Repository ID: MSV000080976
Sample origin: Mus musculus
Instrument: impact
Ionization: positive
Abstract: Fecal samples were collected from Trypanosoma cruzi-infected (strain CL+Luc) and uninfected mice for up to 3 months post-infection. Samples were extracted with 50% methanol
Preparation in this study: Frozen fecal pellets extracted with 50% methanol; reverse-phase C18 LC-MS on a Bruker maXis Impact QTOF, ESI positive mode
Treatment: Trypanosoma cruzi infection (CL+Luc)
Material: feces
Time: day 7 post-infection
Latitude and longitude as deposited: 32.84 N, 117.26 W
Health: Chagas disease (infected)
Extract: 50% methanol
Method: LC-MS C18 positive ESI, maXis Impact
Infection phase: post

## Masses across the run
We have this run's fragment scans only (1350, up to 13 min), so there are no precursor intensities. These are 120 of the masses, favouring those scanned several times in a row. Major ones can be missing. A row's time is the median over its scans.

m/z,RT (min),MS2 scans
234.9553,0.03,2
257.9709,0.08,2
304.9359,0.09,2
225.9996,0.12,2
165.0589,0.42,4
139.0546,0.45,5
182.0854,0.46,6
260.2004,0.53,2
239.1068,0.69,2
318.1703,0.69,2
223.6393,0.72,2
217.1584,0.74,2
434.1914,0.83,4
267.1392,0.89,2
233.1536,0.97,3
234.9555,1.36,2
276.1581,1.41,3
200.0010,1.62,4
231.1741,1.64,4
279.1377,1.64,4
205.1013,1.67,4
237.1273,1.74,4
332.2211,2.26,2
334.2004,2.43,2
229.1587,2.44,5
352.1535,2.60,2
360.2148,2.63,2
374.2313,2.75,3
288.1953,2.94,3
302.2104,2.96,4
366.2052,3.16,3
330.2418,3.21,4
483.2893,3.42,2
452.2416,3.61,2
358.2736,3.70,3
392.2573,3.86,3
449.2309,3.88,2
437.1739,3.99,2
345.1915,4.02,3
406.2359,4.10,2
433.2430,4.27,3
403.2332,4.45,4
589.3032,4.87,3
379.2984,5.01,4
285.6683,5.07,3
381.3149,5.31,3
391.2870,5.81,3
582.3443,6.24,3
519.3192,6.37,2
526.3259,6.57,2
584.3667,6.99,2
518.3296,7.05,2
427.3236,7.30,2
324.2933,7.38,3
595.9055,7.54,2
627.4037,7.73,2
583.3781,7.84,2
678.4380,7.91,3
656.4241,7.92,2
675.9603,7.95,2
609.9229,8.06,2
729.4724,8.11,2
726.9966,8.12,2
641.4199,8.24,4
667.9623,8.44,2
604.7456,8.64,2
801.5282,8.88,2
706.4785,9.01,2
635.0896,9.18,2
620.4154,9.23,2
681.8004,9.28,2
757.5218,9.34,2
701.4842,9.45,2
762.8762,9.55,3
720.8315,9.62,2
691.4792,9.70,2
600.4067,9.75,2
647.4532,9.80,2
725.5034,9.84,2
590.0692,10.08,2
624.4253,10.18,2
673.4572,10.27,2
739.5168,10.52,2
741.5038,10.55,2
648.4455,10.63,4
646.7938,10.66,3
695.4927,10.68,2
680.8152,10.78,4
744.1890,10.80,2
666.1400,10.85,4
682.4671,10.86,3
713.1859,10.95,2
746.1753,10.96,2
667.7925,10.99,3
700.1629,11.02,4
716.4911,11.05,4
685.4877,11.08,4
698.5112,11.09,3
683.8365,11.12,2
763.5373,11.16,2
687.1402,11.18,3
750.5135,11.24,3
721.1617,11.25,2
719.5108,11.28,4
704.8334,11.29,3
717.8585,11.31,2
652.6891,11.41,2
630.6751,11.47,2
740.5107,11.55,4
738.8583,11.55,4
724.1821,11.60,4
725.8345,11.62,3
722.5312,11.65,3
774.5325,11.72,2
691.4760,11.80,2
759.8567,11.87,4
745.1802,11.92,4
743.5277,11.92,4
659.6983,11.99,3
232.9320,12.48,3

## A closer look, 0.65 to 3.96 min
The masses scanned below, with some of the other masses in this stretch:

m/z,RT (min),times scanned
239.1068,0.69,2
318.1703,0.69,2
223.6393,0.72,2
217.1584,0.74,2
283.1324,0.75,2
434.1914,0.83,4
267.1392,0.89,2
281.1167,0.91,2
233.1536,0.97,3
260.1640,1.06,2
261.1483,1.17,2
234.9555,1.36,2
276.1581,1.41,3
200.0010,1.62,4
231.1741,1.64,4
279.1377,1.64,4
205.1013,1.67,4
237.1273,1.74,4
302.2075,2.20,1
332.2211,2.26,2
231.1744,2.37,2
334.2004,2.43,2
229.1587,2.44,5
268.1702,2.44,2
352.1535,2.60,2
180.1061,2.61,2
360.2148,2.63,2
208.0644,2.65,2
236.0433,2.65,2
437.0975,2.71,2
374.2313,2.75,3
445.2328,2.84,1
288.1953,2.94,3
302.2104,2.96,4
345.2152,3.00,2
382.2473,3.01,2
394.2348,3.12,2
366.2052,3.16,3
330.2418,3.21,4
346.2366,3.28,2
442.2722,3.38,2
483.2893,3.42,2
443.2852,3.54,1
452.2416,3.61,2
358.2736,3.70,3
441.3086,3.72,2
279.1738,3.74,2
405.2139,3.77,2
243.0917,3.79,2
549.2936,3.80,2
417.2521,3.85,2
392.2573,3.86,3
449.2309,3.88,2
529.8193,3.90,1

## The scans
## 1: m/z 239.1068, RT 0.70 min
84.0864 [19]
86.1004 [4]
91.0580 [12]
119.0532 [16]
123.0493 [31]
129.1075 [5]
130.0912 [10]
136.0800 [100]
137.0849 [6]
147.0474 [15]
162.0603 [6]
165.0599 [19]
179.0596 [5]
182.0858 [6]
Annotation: Ranked ion formulas (unconfirmed): C8H19N2O4S+, score 0.22. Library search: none.

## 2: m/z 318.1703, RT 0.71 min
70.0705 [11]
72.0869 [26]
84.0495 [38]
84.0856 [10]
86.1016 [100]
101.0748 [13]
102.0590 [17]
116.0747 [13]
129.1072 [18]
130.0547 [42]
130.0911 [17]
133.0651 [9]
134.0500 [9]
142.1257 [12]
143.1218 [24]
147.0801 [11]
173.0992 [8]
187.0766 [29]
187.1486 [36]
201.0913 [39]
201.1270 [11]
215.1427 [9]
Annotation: Best ion formula, uncertain: C13H24N3O6+. This scan alone may not settle the call. Some main peaks are unassigned, so the spectrum may be mixed.

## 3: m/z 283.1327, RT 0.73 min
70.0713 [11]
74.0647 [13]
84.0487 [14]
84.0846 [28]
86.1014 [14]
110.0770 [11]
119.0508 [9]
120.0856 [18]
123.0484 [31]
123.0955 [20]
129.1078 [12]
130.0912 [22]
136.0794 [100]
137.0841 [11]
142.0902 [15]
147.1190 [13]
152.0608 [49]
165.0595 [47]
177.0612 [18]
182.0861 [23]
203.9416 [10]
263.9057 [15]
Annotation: Best ion formula, uncertain: C13H19N2O5+. This scan alone may not settle the call. Some main peaks are unassigned, so the spectrum may be mixed.

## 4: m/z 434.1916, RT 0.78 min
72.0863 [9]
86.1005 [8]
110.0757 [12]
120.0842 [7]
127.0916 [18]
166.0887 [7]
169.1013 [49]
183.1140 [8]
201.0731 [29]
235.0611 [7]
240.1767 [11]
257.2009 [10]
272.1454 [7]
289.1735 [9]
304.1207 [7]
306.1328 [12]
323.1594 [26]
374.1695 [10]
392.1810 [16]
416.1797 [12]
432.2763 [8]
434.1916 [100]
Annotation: Ion C17H32N5O4S2+, likely [M+H]+ of C17H31N5O4S2; structure open. This scan alone may not settle the call.
Annotated peaks: 120.0842 C5H14NS+; 166.0887 C9H12NO2+; 169.1013 C13H13+; 183.1140 C9H15N2O2+; 201.0731 C13H13S+; 272.1454 C12H22N3O2S+; 289.1735 C12H25N4O2S+; 306.1328 C12H24N3O2S2+; 323.1594 C12H27N4O2S2+; 374.1695 C15H28N5O2S2+ (C2H4O2 lost); 392.1810 C15H30N5O3S2+ (C2H2O lost); 416.1797 C17H30N5O3S2+ (H2O lost); 434.1916 precursor

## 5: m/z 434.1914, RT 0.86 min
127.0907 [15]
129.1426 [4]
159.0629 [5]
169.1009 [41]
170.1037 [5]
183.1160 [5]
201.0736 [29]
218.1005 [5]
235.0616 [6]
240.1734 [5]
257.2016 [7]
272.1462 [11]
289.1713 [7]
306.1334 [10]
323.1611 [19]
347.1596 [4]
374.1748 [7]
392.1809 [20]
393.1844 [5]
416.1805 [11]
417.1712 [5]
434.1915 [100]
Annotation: Ion C17H32N5O4S2+, likely [M+H]+ of C17H31N5O4S2; structure open. This scan alone may not settle the call.
Annotated peaks: 169.1009 C13H13+; 201.0736 C13H13S+; 218.1005 C13H16NS+; 289.1713 C12H25N4O2S+; 306.1334 C12H24N3O2S2+; 323.1611 C12H27N4O2S2+; 347.1596 C14H27N4O2S2+ (C3H5NO2 lost); 392.1809 C15H30N5O3S2+ (C2H2O lost); 416.1805 C17H30N5O3S2+ (H2O lost); 434.1915 precursor

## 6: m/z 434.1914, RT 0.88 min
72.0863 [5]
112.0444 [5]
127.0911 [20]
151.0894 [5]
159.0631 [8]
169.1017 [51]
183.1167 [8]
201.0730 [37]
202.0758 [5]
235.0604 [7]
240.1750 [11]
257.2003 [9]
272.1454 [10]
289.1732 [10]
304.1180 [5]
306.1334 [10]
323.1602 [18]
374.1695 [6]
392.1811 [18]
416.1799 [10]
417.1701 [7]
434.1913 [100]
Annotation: Ion C17H32N5O4S2+, likely [M+H]+ of C17H31N5O4S2; structure open. Likely class: Carboxylic acids and derivatives.
Annotated peaks: 169.1017 C13H13+; 183.1167 C14H15+; 201.0730 C13H13S+; 272.1454 C12H22N3O2S+; 289.1732 C12H25N4O2S+; 304.1180 C12H22N3O2S2+; 306.1334 C12H24N3O2S2+; 323.1602 C12H27N4O2S2+; 374.1695 C15H28N5O2S2+ (C2H4O2 lost); 392.1811 C15H30N5O3S2+ (C2H2O lost); 416.1799 C17H30N5O3S2+ (H2O lost); 434.1913 precursor

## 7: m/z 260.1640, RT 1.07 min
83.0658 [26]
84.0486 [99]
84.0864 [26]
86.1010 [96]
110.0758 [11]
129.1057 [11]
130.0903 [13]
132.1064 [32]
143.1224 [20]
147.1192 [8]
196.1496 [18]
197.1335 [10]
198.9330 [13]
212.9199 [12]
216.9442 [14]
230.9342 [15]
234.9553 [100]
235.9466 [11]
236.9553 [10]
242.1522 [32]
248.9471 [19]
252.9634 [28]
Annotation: Best ion formula, uncertain: C11H22N3O4+. This scan alone may not settle the call. Some main peaks are unassigned, so the spectrum may be mixed.

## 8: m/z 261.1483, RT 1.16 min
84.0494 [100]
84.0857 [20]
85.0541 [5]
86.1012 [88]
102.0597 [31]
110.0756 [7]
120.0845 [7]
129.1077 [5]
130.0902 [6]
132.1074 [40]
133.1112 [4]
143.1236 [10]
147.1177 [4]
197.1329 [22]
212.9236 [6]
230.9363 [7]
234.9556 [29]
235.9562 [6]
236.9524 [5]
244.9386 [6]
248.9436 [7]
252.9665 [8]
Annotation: Best ion formula, uncertain: C11H21N2O5+. This scan alone may not settle the call. Some main peaks are unassigned, so the spectrum may be mixed.

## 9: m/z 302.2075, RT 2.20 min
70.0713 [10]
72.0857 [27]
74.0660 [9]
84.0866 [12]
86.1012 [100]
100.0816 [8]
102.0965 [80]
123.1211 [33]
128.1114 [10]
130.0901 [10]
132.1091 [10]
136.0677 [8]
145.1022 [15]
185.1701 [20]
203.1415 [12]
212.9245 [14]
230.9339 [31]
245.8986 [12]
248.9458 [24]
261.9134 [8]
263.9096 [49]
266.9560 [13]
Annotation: Best ion formula, uncertain: C14H28N3O4+. This scan alone may not settle the call. Some main peaks are unassigned, so the spectrum may be mixed.

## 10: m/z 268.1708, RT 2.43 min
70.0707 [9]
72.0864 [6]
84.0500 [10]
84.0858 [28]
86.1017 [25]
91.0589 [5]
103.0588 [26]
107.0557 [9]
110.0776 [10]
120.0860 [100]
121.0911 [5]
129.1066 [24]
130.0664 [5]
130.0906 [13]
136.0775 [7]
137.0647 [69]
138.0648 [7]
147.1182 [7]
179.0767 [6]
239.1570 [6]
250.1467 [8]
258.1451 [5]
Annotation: No confident formula. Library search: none.

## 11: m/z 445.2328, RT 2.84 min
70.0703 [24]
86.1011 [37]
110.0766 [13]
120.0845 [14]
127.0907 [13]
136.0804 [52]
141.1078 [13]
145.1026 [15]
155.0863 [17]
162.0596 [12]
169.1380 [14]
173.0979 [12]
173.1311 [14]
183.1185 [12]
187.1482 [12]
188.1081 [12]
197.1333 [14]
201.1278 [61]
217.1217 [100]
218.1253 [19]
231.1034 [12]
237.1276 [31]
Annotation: No confident formula. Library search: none.

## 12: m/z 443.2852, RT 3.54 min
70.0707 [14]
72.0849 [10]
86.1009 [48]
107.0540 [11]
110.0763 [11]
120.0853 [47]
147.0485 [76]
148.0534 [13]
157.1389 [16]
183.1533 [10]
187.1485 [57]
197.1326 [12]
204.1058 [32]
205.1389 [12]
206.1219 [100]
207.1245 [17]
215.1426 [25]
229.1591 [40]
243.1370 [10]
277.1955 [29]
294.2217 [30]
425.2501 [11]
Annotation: Best ion formula, uncertain: C21H39N4O6+. This scan alone may not settle the call.

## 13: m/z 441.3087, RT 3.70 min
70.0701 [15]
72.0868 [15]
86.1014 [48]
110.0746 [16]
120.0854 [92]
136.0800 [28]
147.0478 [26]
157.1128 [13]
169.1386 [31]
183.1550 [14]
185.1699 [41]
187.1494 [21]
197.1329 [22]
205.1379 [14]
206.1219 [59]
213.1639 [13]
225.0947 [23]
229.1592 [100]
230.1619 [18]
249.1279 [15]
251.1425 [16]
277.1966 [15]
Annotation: Ion C22H41N4O5+, likely [M+H]+ of C22H40N4O5; structure open.

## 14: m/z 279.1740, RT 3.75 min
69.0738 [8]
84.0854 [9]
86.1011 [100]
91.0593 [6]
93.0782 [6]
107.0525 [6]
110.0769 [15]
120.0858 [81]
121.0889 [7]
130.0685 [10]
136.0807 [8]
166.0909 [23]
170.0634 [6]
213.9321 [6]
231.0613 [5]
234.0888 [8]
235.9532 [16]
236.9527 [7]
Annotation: Best ion formula, uncertain: C15H23N2O3+. This scan alone may not settle the call. Some main peaks are unassigned, so the spectrum may be mixed.

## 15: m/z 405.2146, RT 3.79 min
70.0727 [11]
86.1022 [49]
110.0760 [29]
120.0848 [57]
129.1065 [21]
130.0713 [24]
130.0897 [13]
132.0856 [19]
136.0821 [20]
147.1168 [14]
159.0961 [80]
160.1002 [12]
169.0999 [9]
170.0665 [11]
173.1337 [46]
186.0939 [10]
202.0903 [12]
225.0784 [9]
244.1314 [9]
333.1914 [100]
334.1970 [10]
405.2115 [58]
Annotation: Best ion formula, uncertain: C17H34NaO9+. This scan alone may not settle the call. Some main peaks are unassigned, so the spectrum may be mixed.

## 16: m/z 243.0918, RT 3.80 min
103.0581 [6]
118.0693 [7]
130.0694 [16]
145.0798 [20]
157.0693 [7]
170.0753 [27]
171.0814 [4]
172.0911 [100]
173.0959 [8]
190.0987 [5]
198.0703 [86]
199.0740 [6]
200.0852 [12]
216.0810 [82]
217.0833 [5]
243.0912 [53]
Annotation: Likely lumichrome, Cc1cc2nc3[nH]c(=O)[nH]c(=O)c3nc2cc1C (C12H10N4O2, [M+H]+). Some main peaks are unassigned, so the spectrum may be mixed.

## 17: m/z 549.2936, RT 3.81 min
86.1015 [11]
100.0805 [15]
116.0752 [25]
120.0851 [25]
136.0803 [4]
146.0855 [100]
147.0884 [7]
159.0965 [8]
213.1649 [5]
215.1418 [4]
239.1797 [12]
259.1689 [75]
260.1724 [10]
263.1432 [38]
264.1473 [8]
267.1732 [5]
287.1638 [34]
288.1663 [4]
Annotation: Best ion formula, uncertain: C27H41N4O8+.
Annotated peaks: 213.1649 C16H21+; 215.1418 C10H19N2O3+; 239.1797 C18H23+; 267.1732 C14H23N2O3+

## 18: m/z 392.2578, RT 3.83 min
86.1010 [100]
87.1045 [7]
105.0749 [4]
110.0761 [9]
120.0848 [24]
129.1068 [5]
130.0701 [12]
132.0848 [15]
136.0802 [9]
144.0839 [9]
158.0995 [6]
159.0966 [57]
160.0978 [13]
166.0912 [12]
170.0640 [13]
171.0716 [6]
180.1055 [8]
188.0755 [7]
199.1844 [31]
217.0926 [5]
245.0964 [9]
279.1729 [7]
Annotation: Ion C21H34N3O4+, likely [M+H]+ of C21H33N3O4; structure open. Some main peaks are unassigned, so the spectrum may be mixed.

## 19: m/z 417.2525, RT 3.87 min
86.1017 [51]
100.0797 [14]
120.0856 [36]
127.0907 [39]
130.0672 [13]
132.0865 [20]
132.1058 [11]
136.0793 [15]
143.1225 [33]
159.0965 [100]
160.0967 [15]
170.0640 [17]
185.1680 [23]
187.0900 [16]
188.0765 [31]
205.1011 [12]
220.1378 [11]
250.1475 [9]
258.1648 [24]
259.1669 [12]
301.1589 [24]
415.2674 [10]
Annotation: Ion formula C22H33N4O4+; adduct and structure open. This scan alone may not settle the call. Some main peaks are unassigned, so the spectrum may be mixed.

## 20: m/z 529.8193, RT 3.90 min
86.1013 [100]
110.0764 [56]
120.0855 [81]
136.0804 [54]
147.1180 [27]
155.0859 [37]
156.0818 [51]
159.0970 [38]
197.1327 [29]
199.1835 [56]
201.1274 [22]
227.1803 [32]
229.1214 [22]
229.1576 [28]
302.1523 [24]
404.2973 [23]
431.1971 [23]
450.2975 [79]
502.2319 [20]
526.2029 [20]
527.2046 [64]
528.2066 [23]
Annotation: No confident formula. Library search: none.

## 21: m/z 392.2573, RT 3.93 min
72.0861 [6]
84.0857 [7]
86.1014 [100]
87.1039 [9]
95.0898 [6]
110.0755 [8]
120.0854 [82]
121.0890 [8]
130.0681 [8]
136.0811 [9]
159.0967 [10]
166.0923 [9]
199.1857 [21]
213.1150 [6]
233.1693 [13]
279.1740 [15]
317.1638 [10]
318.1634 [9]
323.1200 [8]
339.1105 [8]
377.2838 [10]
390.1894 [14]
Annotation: Best ion formula, uncertain: C21H34N3O4+. This scan alone may not settle the call. Some main peaks are unassigned, so the spectrum may be mixed.

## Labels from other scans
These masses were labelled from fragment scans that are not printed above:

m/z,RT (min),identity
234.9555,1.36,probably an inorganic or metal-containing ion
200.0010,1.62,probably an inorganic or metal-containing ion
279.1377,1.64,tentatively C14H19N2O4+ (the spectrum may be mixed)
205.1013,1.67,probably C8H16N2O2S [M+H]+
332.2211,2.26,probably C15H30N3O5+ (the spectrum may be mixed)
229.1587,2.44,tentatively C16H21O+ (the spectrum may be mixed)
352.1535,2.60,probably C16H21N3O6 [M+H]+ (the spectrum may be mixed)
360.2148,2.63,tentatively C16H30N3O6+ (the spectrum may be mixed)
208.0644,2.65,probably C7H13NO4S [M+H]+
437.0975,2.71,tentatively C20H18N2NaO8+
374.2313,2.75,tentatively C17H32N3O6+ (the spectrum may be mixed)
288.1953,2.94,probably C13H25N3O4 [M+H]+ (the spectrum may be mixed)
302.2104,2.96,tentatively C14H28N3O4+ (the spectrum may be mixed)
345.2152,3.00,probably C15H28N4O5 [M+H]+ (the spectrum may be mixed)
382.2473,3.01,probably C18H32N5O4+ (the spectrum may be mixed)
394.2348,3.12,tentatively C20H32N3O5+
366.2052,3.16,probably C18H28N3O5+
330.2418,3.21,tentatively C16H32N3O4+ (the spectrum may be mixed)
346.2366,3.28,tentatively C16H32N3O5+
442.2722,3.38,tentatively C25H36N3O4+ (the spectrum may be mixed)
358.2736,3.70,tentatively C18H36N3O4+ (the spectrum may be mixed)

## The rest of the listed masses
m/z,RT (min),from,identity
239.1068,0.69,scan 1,unassigned
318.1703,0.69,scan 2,tentatively C13H24N3O6+ (the spectrum may be mixed)
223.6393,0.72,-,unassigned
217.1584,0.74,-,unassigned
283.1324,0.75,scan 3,tentatively C13H19N2O5+ (the spectrum may be mixed)
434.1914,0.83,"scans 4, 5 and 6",probably C17H31N5O4S2 [M+H]+
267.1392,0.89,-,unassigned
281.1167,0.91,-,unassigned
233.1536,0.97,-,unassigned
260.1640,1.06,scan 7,tentatively C11H22N3O4+ (the spectrum may be mixed)
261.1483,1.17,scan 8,tentatively C11H21N2O5+ (the spectrum may be mixed)
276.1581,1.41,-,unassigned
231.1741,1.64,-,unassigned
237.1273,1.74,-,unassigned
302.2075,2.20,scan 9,tentatively C14H28N3O4+ (the spectrum may be mixed)
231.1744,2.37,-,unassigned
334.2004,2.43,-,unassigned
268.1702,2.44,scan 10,unassigned
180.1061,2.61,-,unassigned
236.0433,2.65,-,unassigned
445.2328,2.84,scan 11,unassigned
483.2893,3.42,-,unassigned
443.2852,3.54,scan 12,tentatively C21H39N4O6+
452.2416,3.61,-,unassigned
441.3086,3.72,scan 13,probably C22H40N4O5 [M+H]+
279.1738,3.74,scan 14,tentatively C15H23N2O3+ (the spectrum may be mixed)
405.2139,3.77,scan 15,tentatively C17H34NaO9+ (the spectrum may be mixed)
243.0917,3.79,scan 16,"likely lumichrome, C12H10N4O2 [M+H]+ (the spectrum may be mixed)"
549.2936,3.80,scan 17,tentatively C27H41N4O8+
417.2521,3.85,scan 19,probably C22H33N4O4+ (the spectrum may be mixed)
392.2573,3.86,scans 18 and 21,probably C21H33N3O4 [M+H]+ (the spectrum may be mixed)
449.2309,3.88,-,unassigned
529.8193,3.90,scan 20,unassigned